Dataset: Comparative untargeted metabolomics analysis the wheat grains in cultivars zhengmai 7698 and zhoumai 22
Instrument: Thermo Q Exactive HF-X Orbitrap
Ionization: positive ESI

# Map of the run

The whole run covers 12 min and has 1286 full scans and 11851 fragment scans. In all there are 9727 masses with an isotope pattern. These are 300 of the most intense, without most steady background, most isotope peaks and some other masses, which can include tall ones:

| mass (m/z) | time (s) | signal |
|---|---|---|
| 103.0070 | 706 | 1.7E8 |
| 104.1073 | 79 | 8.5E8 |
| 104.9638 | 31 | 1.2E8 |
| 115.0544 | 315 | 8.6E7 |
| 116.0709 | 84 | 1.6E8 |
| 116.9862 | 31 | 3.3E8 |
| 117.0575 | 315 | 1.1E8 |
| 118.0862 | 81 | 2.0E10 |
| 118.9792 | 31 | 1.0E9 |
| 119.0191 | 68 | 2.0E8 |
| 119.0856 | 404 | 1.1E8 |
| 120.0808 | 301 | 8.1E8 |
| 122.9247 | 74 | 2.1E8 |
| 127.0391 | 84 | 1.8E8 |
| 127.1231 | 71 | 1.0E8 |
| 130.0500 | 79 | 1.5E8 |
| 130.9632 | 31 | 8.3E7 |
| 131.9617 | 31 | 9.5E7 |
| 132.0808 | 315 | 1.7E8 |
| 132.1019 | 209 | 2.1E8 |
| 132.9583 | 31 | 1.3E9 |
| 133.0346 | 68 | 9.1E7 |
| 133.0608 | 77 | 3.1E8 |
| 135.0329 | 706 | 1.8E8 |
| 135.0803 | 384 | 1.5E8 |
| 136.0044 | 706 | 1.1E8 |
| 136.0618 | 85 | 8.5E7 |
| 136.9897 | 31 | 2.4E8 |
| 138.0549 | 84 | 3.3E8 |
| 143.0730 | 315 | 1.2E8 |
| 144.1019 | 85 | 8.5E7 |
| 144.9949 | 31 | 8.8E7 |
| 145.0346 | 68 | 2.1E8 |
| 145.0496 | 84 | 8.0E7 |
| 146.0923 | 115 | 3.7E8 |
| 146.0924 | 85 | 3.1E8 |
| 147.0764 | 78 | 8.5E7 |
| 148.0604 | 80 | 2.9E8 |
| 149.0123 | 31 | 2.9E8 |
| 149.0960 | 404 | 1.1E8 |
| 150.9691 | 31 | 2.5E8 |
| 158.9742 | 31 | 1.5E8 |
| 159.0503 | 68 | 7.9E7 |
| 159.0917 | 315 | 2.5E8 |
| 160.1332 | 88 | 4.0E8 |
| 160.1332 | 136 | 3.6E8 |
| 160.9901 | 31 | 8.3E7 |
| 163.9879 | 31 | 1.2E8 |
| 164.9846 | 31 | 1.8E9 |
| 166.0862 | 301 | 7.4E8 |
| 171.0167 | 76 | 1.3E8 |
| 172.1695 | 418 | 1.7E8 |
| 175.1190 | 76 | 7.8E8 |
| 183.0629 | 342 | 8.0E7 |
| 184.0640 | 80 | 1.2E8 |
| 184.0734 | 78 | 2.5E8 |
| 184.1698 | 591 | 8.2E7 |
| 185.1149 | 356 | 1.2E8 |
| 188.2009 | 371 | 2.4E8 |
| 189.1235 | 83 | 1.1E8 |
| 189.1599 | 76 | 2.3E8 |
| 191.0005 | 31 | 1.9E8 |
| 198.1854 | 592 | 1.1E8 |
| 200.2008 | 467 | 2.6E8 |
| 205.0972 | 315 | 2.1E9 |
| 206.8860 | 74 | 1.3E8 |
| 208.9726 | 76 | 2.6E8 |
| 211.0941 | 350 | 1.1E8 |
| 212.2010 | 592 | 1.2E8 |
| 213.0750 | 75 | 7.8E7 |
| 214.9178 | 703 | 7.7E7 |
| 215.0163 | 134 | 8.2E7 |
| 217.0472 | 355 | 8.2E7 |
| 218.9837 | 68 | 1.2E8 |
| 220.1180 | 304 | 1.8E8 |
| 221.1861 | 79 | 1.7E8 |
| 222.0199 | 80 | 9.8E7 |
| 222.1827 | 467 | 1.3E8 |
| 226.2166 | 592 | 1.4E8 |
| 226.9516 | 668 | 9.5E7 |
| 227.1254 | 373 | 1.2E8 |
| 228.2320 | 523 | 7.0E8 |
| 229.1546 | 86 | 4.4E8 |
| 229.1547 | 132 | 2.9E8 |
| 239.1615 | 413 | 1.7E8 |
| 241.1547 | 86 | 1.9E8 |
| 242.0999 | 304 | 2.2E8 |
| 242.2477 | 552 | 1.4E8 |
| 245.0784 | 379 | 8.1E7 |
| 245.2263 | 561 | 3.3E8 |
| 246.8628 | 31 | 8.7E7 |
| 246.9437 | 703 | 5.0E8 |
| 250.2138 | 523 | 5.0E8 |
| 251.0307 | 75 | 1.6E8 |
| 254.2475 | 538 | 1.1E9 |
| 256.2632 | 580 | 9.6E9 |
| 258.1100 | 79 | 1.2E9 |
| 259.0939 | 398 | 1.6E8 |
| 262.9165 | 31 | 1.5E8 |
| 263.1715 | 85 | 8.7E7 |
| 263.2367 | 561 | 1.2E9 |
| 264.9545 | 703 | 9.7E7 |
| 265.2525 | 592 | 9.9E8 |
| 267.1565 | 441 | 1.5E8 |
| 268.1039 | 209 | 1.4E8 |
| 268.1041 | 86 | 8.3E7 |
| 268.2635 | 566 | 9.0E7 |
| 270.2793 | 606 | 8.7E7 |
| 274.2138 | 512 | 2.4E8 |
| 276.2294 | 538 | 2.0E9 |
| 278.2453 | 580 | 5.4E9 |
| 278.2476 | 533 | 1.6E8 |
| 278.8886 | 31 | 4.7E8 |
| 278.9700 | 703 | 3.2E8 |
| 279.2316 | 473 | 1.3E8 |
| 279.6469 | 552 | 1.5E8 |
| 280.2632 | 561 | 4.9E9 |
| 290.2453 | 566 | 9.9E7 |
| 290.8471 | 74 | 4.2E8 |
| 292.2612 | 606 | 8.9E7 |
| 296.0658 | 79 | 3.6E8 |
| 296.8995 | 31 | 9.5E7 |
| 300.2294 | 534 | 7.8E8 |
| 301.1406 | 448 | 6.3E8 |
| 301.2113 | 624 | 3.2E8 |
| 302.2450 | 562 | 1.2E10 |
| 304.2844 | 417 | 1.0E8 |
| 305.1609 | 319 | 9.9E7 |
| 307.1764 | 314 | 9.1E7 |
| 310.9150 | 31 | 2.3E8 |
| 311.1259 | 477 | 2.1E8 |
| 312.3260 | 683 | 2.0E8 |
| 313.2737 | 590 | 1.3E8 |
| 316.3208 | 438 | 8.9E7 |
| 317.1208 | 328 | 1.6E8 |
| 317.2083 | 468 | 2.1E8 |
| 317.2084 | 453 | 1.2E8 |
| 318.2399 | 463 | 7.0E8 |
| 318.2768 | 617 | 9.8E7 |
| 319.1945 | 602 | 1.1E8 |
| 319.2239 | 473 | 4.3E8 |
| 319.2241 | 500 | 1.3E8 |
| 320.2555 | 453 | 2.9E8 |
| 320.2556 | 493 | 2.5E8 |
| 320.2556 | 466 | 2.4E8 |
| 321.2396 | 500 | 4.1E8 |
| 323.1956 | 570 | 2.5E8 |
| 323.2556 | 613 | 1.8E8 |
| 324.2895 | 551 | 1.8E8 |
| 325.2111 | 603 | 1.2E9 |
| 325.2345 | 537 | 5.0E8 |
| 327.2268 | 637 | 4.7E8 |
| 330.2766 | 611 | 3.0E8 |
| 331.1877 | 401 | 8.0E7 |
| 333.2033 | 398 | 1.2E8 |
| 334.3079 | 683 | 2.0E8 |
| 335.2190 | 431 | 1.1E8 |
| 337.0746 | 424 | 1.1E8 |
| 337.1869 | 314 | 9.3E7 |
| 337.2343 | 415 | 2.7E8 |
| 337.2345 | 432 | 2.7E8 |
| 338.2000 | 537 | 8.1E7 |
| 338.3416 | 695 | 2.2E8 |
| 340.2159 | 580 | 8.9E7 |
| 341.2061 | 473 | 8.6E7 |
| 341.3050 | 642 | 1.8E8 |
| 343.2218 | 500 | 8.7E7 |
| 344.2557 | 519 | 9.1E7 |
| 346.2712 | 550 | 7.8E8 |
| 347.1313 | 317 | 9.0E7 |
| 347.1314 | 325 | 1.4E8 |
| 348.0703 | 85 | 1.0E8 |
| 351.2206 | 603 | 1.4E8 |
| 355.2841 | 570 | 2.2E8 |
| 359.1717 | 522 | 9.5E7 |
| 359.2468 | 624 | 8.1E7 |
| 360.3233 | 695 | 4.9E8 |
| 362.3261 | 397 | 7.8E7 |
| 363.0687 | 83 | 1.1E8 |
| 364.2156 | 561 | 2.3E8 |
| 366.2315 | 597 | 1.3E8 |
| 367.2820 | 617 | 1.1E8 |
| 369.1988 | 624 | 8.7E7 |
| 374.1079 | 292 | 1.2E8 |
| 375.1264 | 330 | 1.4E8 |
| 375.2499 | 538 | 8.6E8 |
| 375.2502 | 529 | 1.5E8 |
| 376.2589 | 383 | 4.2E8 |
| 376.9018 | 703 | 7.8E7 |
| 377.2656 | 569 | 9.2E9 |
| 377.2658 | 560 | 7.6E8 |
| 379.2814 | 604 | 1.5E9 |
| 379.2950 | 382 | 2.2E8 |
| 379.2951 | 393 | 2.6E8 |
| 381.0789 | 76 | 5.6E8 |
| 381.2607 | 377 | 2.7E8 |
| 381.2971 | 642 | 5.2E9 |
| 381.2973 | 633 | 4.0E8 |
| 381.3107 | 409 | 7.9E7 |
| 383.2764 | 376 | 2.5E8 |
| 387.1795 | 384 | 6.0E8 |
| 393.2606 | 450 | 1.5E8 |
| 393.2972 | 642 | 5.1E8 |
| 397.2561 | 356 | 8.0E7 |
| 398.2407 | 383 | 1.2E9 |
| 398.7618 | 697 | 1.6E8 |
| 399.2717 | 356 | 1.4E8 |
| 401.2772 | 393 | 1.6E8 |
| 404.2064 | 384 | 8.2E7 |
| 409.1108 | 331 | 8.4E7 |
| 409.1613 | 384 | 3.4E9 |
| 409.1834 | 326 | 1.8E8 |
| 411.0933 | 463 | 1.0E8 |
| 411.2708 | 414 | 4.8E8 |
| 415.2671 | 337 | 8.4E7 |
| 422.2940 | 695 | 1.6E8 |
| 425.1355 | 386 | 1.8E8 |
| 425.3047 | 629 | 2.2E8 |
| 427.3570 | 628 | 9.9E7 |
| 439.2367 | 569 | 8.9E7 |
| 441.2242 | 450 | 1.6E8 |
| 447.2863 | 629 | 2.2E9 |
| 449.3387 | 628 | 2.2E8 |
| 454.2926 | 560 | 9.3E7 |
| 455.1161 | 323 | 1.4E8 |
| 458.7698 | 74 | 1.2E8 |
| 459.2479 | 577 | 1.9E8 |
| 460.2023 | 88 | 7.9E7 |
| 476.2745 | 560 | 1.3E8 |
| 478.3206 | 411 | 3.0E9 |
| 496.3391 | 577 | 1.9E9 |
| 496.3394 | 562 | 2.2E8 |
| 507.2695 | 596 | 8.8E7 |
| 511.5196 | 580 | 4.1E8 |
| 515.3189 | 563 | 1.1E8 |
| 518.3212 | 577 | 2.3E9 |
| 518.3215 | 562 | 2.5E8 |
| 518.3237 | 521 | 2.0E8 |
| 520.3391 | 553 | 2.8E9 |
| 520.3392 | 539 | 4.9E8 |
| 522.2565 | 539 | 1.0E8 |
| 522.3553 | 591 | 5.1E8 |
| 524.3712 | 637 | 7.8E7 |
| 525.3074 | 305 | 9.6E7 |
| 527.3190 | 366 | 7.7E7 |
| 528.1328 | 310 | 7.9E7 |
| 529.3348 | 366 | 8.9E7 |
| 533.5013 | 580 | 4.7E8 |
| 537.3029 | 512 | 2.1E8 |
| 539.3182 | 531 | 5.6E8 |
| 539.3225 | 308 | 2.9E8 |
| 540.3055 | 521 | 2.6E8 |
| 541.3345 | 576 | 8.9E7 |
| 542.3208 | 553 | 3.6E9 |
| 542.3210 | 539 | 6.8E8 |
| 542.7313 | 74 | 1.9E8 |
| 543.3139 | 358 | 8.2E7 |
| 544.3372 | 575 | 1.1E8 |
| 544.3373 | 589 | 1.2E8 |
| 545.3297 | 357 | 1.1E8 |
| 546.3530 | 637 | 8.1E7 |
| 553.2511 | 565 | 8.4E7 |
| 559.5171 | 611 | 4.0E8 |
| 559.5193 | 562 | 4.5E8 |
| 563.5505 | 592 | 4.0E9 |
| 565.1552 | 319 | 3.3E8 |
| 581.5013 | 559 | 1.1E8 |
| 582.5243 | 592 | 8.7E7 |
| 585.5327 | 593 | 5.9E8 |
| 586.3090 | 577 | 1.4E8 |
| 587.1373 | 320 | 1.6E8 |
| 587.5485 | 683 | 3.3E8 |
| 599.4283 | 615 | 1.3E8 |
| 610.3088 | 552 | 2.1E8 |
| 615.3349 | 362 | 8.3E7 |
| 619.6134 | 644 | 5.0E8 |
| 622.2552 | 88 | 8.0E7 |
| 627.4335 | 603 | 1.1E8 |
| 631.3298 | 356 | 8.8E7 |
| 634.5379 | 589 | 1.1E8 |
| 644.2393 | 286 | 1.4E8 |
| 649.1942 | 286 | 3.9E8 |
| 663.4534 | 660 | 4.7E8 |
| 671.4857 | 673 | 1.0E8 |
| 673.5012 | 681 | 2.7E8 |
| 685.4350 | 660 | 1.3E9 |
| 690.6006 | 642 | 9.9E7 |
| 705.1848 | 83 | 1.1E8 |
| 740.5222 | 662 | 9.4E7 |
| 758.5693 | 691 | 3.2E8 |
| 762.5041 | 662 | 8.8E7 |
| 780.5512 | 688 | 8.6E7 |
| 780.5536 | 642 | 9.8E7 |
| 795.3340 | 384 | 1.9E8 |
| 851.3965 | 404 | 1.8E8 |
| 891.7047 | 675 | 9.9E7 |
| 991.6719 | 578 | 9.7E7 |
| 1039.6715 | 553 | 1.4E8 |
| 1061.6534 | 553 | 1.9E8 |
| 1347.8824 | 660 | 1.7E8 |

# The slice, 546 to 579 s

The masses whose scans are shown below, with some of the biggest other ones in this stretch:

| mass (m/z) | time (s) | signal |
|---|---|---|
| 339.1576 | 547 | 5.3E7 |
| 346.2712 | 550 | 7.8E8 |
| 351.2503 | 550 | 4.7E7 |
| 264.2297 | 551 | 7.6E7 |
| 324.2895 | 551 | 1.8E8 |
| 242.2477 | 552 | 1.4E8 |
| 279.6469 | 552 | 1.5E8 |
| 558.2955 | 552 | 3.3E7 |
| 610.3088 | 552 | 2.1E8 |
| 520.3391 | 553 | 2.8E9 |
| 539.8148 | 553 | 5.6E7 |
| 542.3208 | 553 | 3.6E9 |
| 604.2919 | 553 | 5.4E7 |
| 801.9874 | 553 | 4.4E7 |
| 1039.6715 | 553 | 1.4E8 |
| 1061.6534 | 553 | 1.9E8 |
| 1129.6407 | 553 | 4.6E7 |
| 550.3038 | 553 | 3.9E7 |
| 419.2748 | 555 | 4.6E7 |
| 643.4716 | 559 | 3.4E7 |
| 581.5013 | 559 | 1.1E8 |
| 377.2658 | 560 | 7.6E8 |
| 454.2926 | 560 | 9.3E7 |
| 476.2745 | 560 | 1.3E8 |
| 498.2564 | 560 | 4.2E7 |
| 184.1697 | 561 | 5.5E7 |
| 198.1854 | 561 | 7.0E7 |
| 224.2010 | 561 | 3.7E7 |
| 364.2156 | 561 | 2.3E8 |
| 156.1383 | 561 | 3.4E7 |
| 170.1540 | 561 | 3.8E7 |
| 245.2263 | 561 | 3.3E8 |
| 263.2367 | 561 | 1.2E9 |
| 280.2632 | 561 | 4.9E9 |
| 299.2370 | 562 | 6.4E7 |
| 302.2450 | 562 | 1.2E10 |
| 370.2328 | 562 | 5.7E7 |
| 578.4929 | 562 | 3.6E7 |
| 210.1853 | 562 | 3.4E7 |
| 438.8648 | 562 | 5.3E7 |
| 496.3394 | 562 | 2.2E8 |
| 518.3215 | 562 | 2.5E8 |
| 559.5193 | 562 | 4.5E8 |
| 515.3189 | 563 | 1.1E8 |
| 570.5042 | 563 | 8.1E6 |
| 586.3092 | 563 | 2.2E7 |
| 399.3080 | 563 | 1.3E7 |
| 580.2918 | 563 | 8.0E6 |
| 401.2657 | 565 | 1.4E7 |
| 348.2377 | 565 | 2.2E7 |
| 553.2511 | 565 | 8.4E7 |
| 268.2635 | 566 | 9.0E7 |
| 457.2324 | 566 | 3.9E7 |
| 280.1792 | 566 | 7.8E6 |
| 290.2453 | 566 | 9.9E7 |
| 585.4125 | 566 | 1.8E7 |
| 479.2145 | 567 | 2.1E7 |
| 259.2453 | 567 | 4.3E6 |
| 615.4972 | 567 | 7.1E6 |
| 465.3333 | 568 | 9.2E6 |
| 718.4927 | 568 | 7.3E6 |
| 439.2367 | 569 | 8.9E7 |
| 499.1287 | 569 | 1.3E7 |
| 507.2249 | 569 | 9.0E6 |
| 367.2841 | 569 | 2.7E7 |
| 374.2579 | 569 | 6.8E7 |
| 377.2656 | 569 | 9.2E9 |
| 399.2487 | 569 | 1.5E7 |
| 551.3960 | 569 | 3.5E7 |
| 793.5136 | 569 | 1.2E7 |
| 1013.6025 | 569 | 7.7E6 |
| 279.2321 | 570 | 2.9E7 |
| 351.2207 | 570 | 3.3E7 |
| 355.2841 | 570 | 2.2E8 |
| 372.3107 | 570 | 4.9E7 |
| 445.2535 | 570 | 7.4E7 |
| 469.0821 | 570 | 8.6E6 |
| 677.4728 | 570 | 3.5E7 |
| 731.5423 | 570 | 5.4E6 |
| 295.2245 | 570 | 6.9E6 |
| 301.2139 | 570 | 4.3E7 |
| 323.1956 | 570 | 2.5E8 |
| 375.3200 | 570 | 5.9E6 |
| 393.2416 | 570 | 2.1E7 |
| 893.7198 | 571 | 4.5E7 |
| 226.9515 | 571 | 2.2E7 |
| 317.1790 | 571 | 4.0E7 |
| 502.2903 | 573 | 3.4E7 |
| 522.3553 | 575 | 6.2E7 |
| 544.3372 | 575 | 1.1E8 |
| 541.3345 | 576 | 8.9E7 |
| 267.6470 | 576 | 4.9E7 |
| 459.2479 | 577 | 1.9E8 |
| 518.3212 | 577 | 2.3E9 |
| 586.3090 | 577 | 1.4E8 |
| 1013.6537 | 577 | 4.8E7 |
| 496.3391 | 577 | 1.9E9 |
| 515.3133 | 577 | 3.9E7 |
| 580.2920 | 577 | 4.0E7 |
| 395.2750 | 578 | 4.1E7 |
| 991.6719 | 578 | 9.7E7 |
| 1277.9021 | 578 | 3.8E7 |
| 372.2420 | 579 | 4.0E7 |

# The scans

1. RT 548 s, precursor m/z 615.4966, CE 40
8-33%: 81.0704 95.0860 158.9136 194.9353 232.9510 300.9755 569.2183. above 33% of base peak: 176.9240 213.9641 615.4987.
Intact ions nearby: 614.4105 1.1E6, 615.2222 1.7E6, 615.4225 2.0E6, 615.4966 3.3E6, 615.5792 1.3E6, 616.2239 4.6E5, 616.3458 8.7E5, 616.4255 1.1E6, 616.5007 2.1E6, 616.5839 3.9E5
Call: Ion formula C39H67O5+; adduct and structure open. A better scan would help confirm this. The spectrum may be mixed.

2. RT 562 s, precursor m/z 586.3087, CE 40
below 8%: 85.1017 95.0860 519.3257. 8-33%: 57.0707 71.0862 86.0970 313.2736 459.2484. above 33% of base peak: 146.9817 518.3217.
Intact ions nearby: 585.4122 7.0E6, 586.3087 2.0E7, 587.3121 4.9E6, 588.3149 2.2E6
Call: Small ions: 95.0860 C7H11+, 86.0970 C5H12N+, 85.1017 C6H13+, 71.0862 C5H11+, 57.0707 C4H9+.

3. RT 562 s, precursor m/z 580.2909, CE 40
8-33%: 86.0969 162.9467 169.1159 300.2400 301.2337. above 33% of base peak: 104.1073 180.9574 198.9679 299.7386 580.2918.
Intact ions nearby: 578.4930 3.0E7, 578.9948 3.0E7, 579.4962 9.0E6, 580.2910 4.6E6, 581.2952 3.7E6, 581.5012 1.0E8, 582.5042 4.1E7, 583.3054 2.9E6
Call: Small ions: 104.1073 C5H14NO+, 86.0969 C5H12N+.

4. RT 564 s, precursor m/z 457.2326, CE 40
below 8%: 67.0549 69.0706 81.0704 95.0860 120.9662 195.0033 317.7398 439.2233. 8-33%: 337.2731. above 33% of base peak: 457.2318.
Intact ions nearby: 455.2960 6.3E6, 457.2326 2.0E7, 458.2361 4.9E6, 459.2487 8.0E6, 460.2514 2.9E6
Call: [M+Na]+ of LPA 18:2, C21H39O7P. Confidence 0.91.
Fragment ions:
m/z 457.2318 C21H39NaO7P+ (precursor)
m/z 439.2233 C21H37NaO6P+ (loss of H2O)
m/z 337.2731 C19H38NaO3+ (loss of C2HO4P)
m/z 195.0033 C3H9NaO6P+
m/z 95.0860 C7H11+
m/z 81.0704 C6H9+
m/z 69.0706 C5H9+
m/z 67.0549 C5H7+

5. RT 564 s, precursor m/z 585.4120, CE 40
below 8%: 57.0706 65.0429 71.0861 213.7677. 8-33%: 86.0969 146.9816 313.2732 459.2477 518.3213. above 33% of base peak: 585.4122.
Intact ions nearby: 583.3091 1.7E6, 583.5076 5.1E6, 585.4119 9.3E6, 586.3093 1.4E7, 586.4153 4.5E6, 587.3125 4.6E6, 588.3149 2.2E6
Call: Small ions: 86.0969 C5H12N+, 71.0861 C5H11+, 57.0706 C4H9+.

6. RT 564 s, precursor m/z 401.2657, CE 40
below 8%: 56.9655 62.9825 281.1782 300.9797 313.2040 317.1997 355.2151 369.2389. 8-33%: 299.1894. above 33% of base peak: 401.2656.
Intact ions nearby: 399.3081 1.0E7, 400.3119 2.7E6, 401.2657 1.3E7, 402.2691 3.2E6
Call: Unknown.

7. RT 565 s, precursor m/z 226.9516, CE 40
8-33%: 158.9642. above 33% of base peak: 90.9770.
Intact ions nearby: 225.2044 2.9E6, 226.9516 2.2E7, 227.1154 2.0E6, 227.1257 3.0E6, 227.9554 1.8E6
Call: Likely salt cluster ion. Confidence 0.65.

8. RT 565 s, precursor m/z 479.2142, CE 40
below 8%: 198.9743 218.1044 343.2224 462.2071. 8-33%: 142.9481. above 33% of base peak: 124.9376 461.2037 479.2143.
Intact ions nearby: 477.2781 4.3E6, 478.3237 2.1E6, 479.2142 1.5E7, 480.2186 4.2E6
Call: Appears at about the same time as scan 4, and together they fit one molecule, C21H39O7P, as [M+Na]+ there and [M+2Na-H]+ here. Without that clue: Neutral losses: H2O to 461.2037.

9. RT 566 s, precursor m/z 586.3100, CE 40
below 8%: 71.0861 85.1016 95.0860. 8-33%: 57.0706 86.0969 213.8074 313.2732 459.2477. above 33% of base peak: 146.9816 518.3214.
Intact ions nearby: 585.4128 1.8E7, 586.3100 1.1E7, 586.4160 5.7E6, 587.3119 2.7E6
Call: Small ions: 95.0860 C7H11+, 86.0969 C5H12N+, 85.1016 C6H13+, 71.0861 C5H11+, 57.0706 C4H9+.

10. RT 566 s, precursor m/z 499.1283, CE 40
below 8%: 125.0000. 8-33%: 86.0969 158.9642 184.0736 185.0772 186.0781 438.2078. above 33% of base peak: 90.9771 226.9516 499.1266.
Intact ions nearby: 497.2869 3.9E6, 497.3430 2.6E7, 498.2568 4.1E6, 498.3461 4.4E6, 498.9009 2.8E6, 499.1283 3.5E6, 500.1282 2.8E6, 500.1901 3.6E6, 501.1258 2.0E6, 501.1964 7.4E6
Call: Small ions: 86.0969 C5H12N+.

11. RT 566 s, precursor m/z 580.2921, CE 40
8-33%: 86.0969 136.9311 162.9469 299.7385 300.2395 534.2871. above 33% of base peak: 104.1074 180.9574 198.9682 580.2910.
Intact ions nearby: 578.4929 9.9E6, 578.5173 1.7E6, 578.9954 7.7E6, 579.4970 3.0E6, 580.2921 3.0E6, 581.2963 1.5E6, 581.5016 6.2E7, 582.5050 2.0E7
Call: Formula candidates: C28H47NNaO8S+ 0.20. Neutral losses: CH2O2 to 534.2871. Small ions: 104.1074 C5H14NO+, 86.0969 C5H12N+.

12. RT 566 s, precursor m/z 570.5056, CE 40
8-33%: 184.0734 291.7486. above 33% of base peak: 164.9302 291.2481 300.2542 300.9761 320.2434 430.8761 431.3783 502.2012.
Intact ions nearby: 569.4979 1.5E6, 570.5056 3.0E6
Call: Not annotated.

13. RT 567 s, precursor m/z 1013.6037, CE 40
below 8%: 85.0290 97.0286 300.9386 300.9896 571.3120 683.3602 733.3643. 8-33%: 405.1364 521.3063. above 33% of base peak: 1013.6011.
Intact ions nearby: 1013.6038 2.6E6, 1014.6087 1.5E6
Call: Small ions: 97.0286 C5H5O2+, 85.0290 C4H5O2+.

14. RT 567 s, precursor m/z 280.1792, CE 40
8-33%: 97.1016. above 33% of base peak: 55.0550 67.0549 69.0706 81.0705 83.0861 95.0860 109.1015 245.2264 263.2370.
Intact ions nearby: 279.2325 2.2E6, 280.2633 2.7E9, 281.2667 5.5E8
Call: Small ions: 109.1015 C8H13+, 97.1016 C7H13+, 95.0860 C7H11+, 83.0861 C6H11+, 81.0705 C6H9+, 69.0706 C5H9+, 67.0549 C5H7+, 55.0550 C4H7+. The spectrum may be mixed.

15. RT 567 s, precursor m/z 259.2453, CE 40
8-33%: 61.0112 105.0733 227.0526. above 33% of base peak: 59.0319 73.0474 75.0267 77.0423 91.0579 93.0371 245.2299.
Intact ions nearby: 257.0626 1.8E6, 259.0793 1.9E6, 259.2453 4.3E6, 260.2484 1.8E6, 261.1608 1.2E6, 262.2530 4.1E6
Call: Unknown.

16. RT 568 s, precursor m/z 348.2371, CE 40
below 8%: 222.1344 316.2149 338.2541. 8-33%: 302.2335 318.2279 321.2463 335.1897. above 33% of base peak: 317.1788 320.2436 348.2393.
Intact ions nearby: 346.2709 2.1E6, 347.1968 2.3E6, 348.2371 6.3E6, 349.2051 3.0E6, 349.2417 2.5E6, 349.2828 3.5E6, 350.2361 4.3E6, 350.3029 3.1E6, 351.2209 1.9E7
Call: Neutral losses: CO to 320.2436, CH2O to 318.2279.

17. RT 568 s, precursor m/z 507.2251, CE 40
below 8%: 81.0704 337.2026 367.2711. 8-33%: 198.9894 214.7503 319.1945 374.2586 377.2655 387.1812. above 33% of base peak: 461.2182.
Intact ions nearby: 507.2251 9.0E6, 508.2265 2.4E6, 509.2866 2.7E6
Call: Small ions: 81.0704 C6H9+.

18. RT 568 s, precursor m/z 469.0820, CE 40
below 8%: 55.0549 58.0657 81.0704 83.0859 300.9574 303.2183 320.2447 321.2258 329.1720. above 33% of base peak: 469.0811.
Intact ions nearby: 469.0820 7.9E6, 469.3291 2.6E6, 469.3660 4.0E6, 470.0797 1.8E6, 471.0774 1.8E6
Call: Small ions: 83.0859 C6H11+, 81.0704 C6H9+, 58.0657 C3H8N+, 55.0549 C4H7+.

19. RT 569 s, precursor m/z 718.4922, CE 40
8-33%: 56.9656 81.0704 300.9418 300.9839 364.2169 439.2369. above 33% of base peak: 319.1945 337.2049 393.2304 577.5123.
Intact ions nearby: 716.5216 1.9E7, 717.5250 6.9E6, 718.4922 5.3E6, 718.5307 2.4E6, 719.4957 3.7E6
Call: Formula candidates: C38H74NO7P2+ 0.33. Small ions: 81.0704 C6H9+.

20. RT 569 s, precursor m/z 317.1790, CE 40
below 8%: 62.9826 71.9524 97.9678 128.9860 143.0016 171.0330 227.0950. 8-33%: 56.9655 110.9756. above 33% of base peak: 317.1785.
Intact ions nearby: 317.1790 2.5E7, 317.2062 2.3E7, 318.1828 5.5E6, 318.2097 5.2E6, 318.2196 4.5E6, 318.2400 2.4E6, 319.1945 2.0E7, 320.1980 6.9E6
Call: Probably not a sample metabolite as such: calcium adduct ion, CaC18H29O2+. Confidence 0.93.

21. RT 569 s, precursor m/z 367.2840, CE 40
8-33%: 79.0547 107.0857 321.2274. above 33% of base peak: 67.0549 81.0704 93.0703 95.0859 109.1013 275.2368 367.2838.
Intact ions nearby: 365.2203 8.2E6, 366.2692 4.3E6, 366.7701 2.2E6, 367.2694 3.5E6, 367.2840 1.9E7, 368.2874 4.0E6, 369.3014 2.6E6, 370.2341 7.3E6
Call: Tentatively the lipid MG 19:3 (C22H38O4, [M+H]+). Confidence 0.52.
Fragment ions:
m/z 367.2838 C22H39O4+ (precursor)
m/z 275.2368 C19H31O+ (loss of C3H8O3)
m/z 109.1013 C8H13+
m/z 107.0857 C8H11+
m/z 95.0859 C7H11+
m/z 93.0703 C7H9+
m/z 81.0704 C6H9+
m/z 79.0547 C6H7+
m/z 67.0549 C5H7+

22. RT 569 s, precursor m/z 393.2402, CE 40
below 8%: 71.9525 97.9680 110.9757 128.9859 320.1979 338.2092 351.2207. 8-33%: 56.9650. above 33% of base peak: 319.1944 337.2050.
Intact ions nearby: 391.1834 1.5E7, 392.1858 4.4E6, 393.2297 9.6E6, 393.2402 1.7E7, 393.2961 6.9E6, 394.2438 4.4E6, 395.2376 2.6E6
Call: Ion formula C21H38KO4+; adduct and structure open. This ion alone may not settle the call. Much of the strong signal is not assigned to this ion.

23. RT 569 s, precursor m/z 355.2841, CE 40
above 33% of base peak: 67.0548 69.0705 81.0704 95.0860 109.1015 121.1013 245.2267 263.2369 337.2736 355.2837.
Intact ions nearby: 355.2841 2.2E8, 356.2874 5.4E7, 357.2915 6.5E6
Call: Ion C21H39O4+, likely [M+H]+ of C21H38O4; structure open. Confidence 0.97.
Fragment ions:
m/z 355.2837 C21H39O4+ (precursor)
m/z 337.2736 C21H37O3+ (loss of H2O)
m/z 263.2369 C18H31O+ (loss of C3H8O3)
m/z 245.2267 C18H29+
m/z 121.1013 C9H13+
m/z 109.1015 C8H13+
m/z 95.0860 C7H11+
m/z 81.0704 C6H9+
m/z 69.0705 C5H9+
m/z 67.0548 C5H7+

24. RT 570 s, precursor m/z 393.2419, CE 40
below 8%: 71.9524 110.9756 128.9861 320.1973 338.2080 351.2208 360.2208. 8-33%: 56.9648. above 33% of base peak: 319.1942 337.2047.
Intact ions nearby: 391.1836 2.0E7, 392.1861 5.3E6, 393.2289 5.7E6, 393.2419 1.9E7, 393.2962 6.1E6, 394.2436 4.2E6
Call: Formula candidates: C18H37N2O5S+ 0.10.

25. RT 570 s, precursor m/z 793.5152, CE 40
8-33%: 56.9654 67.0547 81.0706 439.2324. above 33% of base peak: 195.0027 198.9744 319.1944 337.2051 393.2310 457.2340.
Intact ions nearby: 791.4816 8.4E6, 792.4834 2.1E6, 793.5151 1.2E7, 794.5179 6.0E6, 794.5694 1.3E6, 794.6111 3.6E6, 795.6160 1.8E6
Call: Small ions: 81.0706 C6H9+, 67.0547 C5H7+.

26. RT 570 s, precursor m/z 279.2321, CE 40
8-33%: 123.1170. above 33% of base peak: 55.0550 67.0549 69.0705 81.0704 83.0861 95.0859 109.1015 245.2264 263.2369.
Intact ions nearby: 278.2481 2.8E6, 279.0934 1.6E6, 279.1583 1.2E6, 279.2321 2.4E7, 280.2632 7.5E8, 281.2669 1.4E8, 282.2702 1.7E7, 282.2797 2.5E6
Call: Ion formula C18H31O2+; adduct and structure open. Confidence 1.00.
Fragment ions:
m/z 123.1170 C9H15+ (loss of C9H16O2)
m/z 109.1015 C8H13+ (loss of C10H18O2)
m/z 95.0859 C7H11+ (loss of C11H20O2)
m/z 83.0861 C6H11+ (loss of C12H20O2)
m/z 81.0704 C6H9+ (loss of C12H22O2)
m/z 69.0705 C5H9+
m/z 67.0549 C5H7+
m/z 55.0550 C4H7+

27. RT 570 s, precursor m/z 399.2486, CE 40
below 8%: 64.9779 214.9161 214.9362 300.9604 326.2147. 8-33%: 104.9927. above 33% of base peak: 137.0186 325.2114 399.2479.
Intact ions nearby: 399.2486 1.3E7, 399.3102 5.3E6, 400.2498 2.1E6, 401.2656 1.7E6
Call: Elutes with scan 23, and the two masses fit one molecule, C21H38O4, as [M+H]+ there and [M+2Na-H]+ here. Without that clue: No annotation.

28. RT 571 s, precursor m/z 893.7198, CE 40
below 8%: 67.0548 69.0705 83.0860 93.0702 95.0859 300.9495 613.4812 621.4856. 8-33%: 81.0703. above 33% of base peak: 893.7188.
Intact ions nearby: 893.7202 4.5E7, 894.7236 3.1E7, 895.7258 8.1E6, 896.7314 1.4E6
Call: Best ion formula, uncertain: C55H98NaO7+.
Fragment ions:
m/z 893.7188 C55H98NaO7+ (precursor)
m/z 621.4856 C39H66NaO4+
m/z 613.4812 C37H66NaO5+
m/z 95.0859 C7H11+
m/z 93.0702 C7H9+
m/z 83.0860 C6H11+
m/z 81.0703 C6H9+
m/z 69.0705 C5H9+
m/z 67.0548 C5H7+

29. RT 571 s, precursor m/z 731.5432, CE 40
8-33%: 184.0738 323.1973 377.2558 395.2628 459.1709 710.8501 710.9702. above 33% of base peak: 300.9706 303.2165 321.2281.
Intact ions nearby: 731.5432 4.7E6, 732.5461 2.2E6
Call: Ion formula C42H76NaO8+; adduct and structure open. This ion alone may not settle the call.

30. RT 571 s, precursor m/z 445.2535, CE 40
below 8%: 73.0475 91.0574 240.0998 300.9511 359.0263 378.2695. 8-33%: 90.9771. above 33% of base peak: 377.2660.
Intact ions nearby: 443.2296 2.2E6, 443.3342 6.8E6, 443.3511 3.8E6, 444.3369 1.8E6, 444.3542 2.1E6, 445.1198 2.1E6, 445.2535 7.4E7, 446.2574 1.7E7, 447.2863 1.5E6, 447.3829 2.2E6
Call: Formula candidates: C21H37N2O8+ 0.15.

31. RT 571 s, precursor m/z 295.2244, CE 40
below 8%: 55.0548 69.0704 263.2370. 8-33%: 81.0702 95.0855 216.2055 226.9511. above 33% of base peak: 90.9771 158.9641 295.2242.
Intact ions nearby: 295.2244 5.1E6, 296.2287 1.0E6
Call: Small ions: 95.0855 C7H11+, 81.0702 C6H9+, 55.0548 C4H7+.

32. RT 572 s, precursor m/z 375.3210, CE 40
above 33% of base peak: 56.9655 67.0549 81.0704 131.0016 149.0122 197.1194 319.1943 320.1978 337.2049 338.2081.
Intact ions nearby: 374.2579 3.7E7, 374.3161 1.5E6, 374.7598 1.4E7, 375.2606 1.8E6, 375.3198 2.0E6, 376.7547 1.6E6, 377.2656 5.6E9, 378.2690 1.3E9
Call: Small ions: 81.0704 C6H9+, 67.0549 C5H7+. The spectrum may be mixed.

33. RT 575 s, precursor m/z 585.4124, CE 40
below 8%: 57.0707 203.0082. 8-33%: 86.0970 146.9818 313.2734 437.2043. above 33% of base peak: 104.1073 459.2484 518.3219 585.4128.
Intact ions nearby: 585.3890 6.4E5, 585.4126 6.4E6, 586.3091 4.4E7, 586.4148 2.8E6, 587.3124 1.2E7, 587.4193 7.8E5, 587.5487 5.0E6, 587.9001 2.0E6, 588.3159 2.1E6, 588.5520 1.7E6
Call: Small ions: 104.1073 C5H14NO+, 86.0970 C5H12N+.

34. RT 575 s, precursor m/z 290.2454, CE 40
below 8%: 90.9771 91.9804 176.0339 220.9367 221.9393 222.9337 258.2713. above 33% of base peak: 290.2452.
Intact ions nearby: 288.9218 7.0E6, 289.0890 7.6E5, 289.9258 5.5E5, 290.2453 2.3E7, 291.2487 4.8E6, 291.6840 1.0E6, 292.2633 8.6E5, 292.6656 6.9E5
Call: Ion formula C17H33NNaO+; adduct and structure open. This ion alone may not settle the call.

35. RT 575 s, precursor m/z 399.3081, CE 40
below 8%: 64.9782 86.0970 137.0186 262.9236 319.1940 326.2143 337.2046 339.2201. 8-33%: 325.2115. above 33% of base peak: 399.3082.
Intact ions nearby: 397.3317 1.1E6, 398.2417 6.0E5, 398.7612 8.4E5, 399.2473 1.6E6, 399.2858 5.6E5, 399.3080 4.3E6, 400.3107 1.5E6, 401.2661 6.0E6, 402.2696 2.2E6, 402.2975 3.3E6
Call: Small ions: 86.0970 C5H12N+.

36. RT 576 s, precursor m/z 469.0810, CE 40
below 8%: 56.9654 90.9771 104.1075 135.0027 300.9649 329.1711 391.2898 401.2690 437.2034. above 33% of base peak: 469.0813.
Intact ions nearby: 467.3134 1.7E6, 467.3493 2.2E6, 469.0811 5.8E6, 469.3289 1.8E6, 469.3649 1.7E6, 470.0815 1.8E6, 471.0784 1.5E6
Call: Small ions: 104.1075 C5H14NO+.

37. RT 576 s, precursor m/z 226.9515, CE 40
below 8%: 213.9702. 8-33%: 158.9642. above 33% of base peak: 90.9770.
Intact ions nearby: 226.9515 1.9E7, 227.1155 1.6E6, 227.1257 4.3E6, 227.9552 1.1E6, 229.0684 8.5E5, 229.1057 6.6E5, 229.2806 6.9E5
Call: Likely salt cluster ion. A better scan would help confirm this. Confidence 0.95.

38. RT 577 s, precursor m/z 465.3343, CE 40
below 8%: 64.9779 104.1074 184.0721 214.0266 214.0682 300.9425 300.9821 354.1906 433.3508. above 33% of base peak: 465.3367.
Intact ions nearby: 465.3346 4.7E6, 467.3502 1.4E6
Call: Best ion formula, uncertain: C29H46NaO3+. This ion alone may not settle the call.

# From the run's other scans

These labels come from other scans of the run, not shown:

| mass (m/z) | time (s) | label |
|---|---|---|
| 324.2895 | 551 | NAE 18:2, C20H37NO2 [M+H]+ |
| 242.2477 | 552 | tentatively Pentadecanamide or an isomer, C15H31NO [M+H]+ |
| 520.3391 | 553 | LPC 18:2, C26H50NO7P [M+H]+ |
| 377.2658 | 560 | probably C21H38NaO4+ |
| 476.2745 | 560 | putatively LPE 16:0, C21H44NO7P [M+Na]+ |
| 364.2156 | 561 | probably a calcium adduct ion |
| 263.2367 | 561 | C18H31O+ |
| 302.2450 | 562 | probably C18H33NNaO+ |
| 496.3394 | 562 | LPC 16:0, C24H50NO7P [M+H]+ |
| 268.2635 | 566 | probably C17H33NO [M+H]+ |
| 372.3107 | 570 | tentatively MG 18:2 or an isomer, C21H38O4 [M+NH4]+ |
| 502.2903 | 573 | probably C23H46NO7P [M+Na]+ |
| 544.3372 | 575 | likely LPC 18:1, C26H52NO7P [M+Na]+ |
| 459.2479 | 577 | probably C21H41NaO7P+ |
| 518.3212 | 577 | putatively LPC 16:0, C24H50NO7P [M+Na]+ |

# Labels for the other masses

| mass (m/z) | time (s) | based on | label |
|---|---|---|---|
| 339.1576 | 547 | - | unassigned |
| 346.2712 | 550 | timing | probably [M+Na]+ of the molecule that gives 324.2895 (NAE 18:2) |
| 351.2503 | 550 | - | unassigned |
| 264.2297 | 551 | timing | probably [M+Na]+ of the molecule that gives 242.2477 (tentatively Pentadecanamide or an isomer) |
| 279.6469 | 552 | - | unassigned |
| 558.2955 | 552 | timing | probably [M+K]+ of the molecule that gives 520.3391 (LPC 18:2) |
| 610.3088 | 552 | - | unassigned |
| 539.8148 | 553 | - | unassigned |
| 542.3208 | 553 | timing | probably [M+Na]+ of the molecule that gives 520.3391 (LPC 18:2) |
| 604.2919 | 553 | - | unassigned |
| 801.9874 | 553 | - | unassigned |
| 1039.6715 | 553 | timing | probably [2M+H]+ of the molecule that gives 520.3391 (LPC 18:2) |
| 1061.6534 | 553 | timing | probably [2M+Na]+ of the molecule that gives 520.3391 (LPC 18:2) |
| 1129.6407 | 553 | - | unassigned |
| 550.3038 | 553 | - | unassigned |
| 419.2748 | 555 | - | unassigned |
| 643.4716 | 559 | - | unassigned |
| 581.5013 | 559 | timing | probably [2M+Na]+ of the molecule that gives 302.2450 (C18H33NO) |
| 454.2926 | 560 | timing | probably [M+H]+ of the molecule that gives 476.2745 (putatively LPE 16:0) |
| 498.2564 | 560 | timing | probably [M+2Na-H]+ of the molecule that gives 476.2745 (putatively LPE 16:0) |
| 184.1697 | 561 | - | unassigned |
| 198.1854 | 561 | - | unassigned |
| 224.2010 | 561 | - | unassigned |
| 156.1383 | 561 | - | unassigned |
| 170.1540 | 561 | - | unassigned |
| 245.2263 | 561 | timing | probably [M+H-H2O]+ of the molecule that gives 263.2367 (C18H30O) |
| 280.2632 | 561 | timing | probably [M+H]+ of the molecule that gives 302.2450 (C18H33NO) |
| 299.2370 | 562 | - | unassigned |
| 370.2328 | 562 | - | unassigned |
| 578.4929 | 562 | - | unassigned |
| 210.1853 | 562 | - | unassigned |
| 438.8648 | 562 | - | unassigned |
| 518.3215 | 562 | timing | probably [M+Na]+ of the molecule that gives 496.3394 (LPC 16:0) |
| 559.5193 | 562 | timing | probably [2M+H]+ of the molecule that gives 302.2450 (C18H33NO) |
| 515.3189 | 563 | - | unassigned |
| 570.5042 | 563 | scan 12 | unassigned |
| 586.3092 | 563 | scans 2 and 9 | unassigned |
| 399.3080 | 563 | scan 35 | unassigned |
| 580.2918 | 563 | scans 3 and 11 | unassigned |
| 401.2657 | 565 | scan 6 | unassigned |
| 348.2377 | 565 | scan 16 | unassigned |
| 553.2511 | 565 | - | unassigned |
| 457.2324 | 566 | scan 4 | LPA 18:2, C21H39O7P [M+Na]+ |
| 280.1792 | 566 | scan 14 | unassigned |
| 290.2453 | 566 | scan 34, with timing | probably [M+Na]+ of the molecule that gives 268.2635 (C17H33NO) |
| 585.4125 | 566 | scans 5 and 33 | unassigned |
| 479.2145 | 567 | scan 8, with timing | probably [M+2Na-H]+ of the molecule that gives 457.2324 (LPA 18:2) |
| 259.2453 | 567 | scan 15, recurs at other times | unassigned (perhaps background, or a peak's tail) |
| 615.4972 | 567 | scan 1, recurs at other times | probably C39H67O5+ (the spectrum may be mixed) (perhaps background, or a peak's tail) |
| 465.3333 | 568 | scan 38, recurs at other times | tentatively C29H46NaO3+ (perhaps background, or a peak's tail) |
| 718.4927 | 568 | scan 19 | unassigned |
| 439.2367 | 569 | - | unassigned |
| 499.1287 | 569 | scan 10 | unassigned |
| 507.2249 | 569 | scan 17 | unassigned |
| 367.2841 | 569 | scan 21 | tentatively MG 19:3, C22H38O4 [M+H]+ |
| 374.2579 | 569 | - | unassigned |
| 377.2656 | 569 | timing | probably [M+Na]+ of the molecule that gives 372.3107 (tentatively MG 18:2 or an isomer) |
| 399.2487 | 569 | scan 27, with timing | probably [M+2Na-H]+ of the molecule that gives 372.3107 (tentatively MG 18:2 or an isomer) |
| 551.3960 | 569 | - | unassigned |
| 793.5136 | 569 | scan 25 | unassigned |
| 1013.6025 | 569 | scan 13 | unassigned |
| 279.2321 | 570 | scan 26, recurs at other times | C18H31O2+ (perhaps background, or a peak's tail) |
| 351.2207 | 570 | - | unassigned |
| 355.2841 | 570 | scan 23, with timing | probably [M+H]+ of the molecule that gives 372.3107 (tentatively MG 18:2 or an isomer) |
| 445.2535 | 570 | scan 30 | unassigned |
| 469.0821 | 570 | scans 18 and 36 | unassigned |
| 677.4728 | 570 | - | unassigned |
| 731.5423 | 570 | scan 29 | probably C42H76NaO8+ |
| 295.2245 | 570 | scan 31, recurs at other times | unassigned (perhaps background, or a peak's tail) |
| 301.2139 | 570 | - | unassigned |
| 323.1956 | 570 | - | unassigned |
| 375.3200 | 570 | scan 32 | unassigned |
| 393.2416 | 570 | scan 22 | probably C21H38KO4+ (the spectrum may be mixed) |
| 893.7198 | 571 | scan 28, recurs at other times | tentatively C55H98NaO7+ (perhaps background, or a peak's tail) |
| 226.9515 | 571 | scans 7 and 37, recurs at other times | probably a salt cluster ion (perhaps background, or a peak's tail) |
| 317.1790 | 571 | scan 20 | probably a calcium adduct ion |
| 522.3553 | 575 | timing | probably [M+H]+ of the molecule that gives 544.3372 (likely LPC 18:1) |
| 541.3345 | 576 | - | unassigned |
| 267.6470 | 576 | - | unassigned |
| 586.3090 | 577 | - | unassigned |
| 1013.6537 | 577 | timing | probably [2M+Na]+ of the molecule that gives 518.3212 (putatively LPC 16:0) |
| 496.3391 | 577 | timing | probably [M+H]+ of the molecule that gives 518.3212 (putatively LPC 16:0) |
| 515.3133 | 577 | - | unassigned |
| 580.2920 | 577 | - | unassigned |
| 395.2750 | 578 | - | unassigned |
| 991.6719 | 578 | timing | probably [2M+H]+ of the molecule that gives 518.3212 (putatively LPC 16:0) |
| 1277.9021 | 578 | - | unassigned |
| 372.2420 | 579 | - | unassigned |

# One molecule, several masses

- At 551 s, 2 masses probably come from one molecule, NAE 18:2 (C20H37NO2): 324.2895 [M+H]+ and 346.2712 [M+Na]+.
- At 552 s, 2 masses probably come from one molecule, tentatively Pentadecanamide or an isomer (C15H31NO): 242.2477 [M+H]+ and 264.2297 [M+Na]+.
- At 553 s, 5 masses probably come from one molecule, LPC 18:2 (C26H50NO7P): 520.3391 [M+H]+, 542.3208 [M+Na]+, 558.2955 [M+K]+, 1039.6715 [2M+H]+ and 1061.6534 [2M+Na]+.
- At 560 s, 3 masses probably come from one molecule, putatively LPE 16:0 (C21H44NO7P): 476.2745 [M+Na]+, 454.2926 [M+H]+ and 498.2564 [M+2Na-H]+.
- At 561 s, 2 masses probably come from one molecule, C18H30O: 263.2367 [M+H]+ and 245.2263 [M+H-H2O]+.
- At 562 s, 4 masses probably come from one molecule, C18H33NO: 302.2450 [M+Na]+, 280.2632 [M+H]+, 559.5193 [2M+H]+ and 581.5013 [2M+Na]+.
- At 562 s, 2 masses probably come from one molecule, LPC 16:0 (C24H50NO7P): 496.3394 [M+H]+ and 518.3215 [M+Na]+.
- At 566 s, 2 masses probably come from one molecule, LPA 18:2 (C21H39O7P): 457.2324 [M+Na]+ and 479.2145 [M+2Na-H]+.
- At 566 s, 2 masses probably come from one molecule, C17H33NO: 268.2635 [M+H]+ and 290.2453 [M+Na]+.
- At 570 s, 4 masses probably come from one molecule, tentatively MG 18:2 or an isomer (C21H38O4): 372.3107 [M+NH4]+, 355.2841 [M+H]+, 377.2656 [M+Na]+ and 399.2487 [M+2Na-H]+.
- At 575 s, 2 masses probably come from one molecule, likely LPC 18:1 (C26H52NO7P): 544.3372 [M+Na]+ and 522.3553 [M+H]+.
- At 577 s, 4 masses probably come from one molecule, putatively LPC 16:0 (C24H50NO7P): 518.3212 [M+Na]+, 496.3391 [M+H]+, 991.6719 [2M+H]+ and 1013.6537 [2M+Na]+.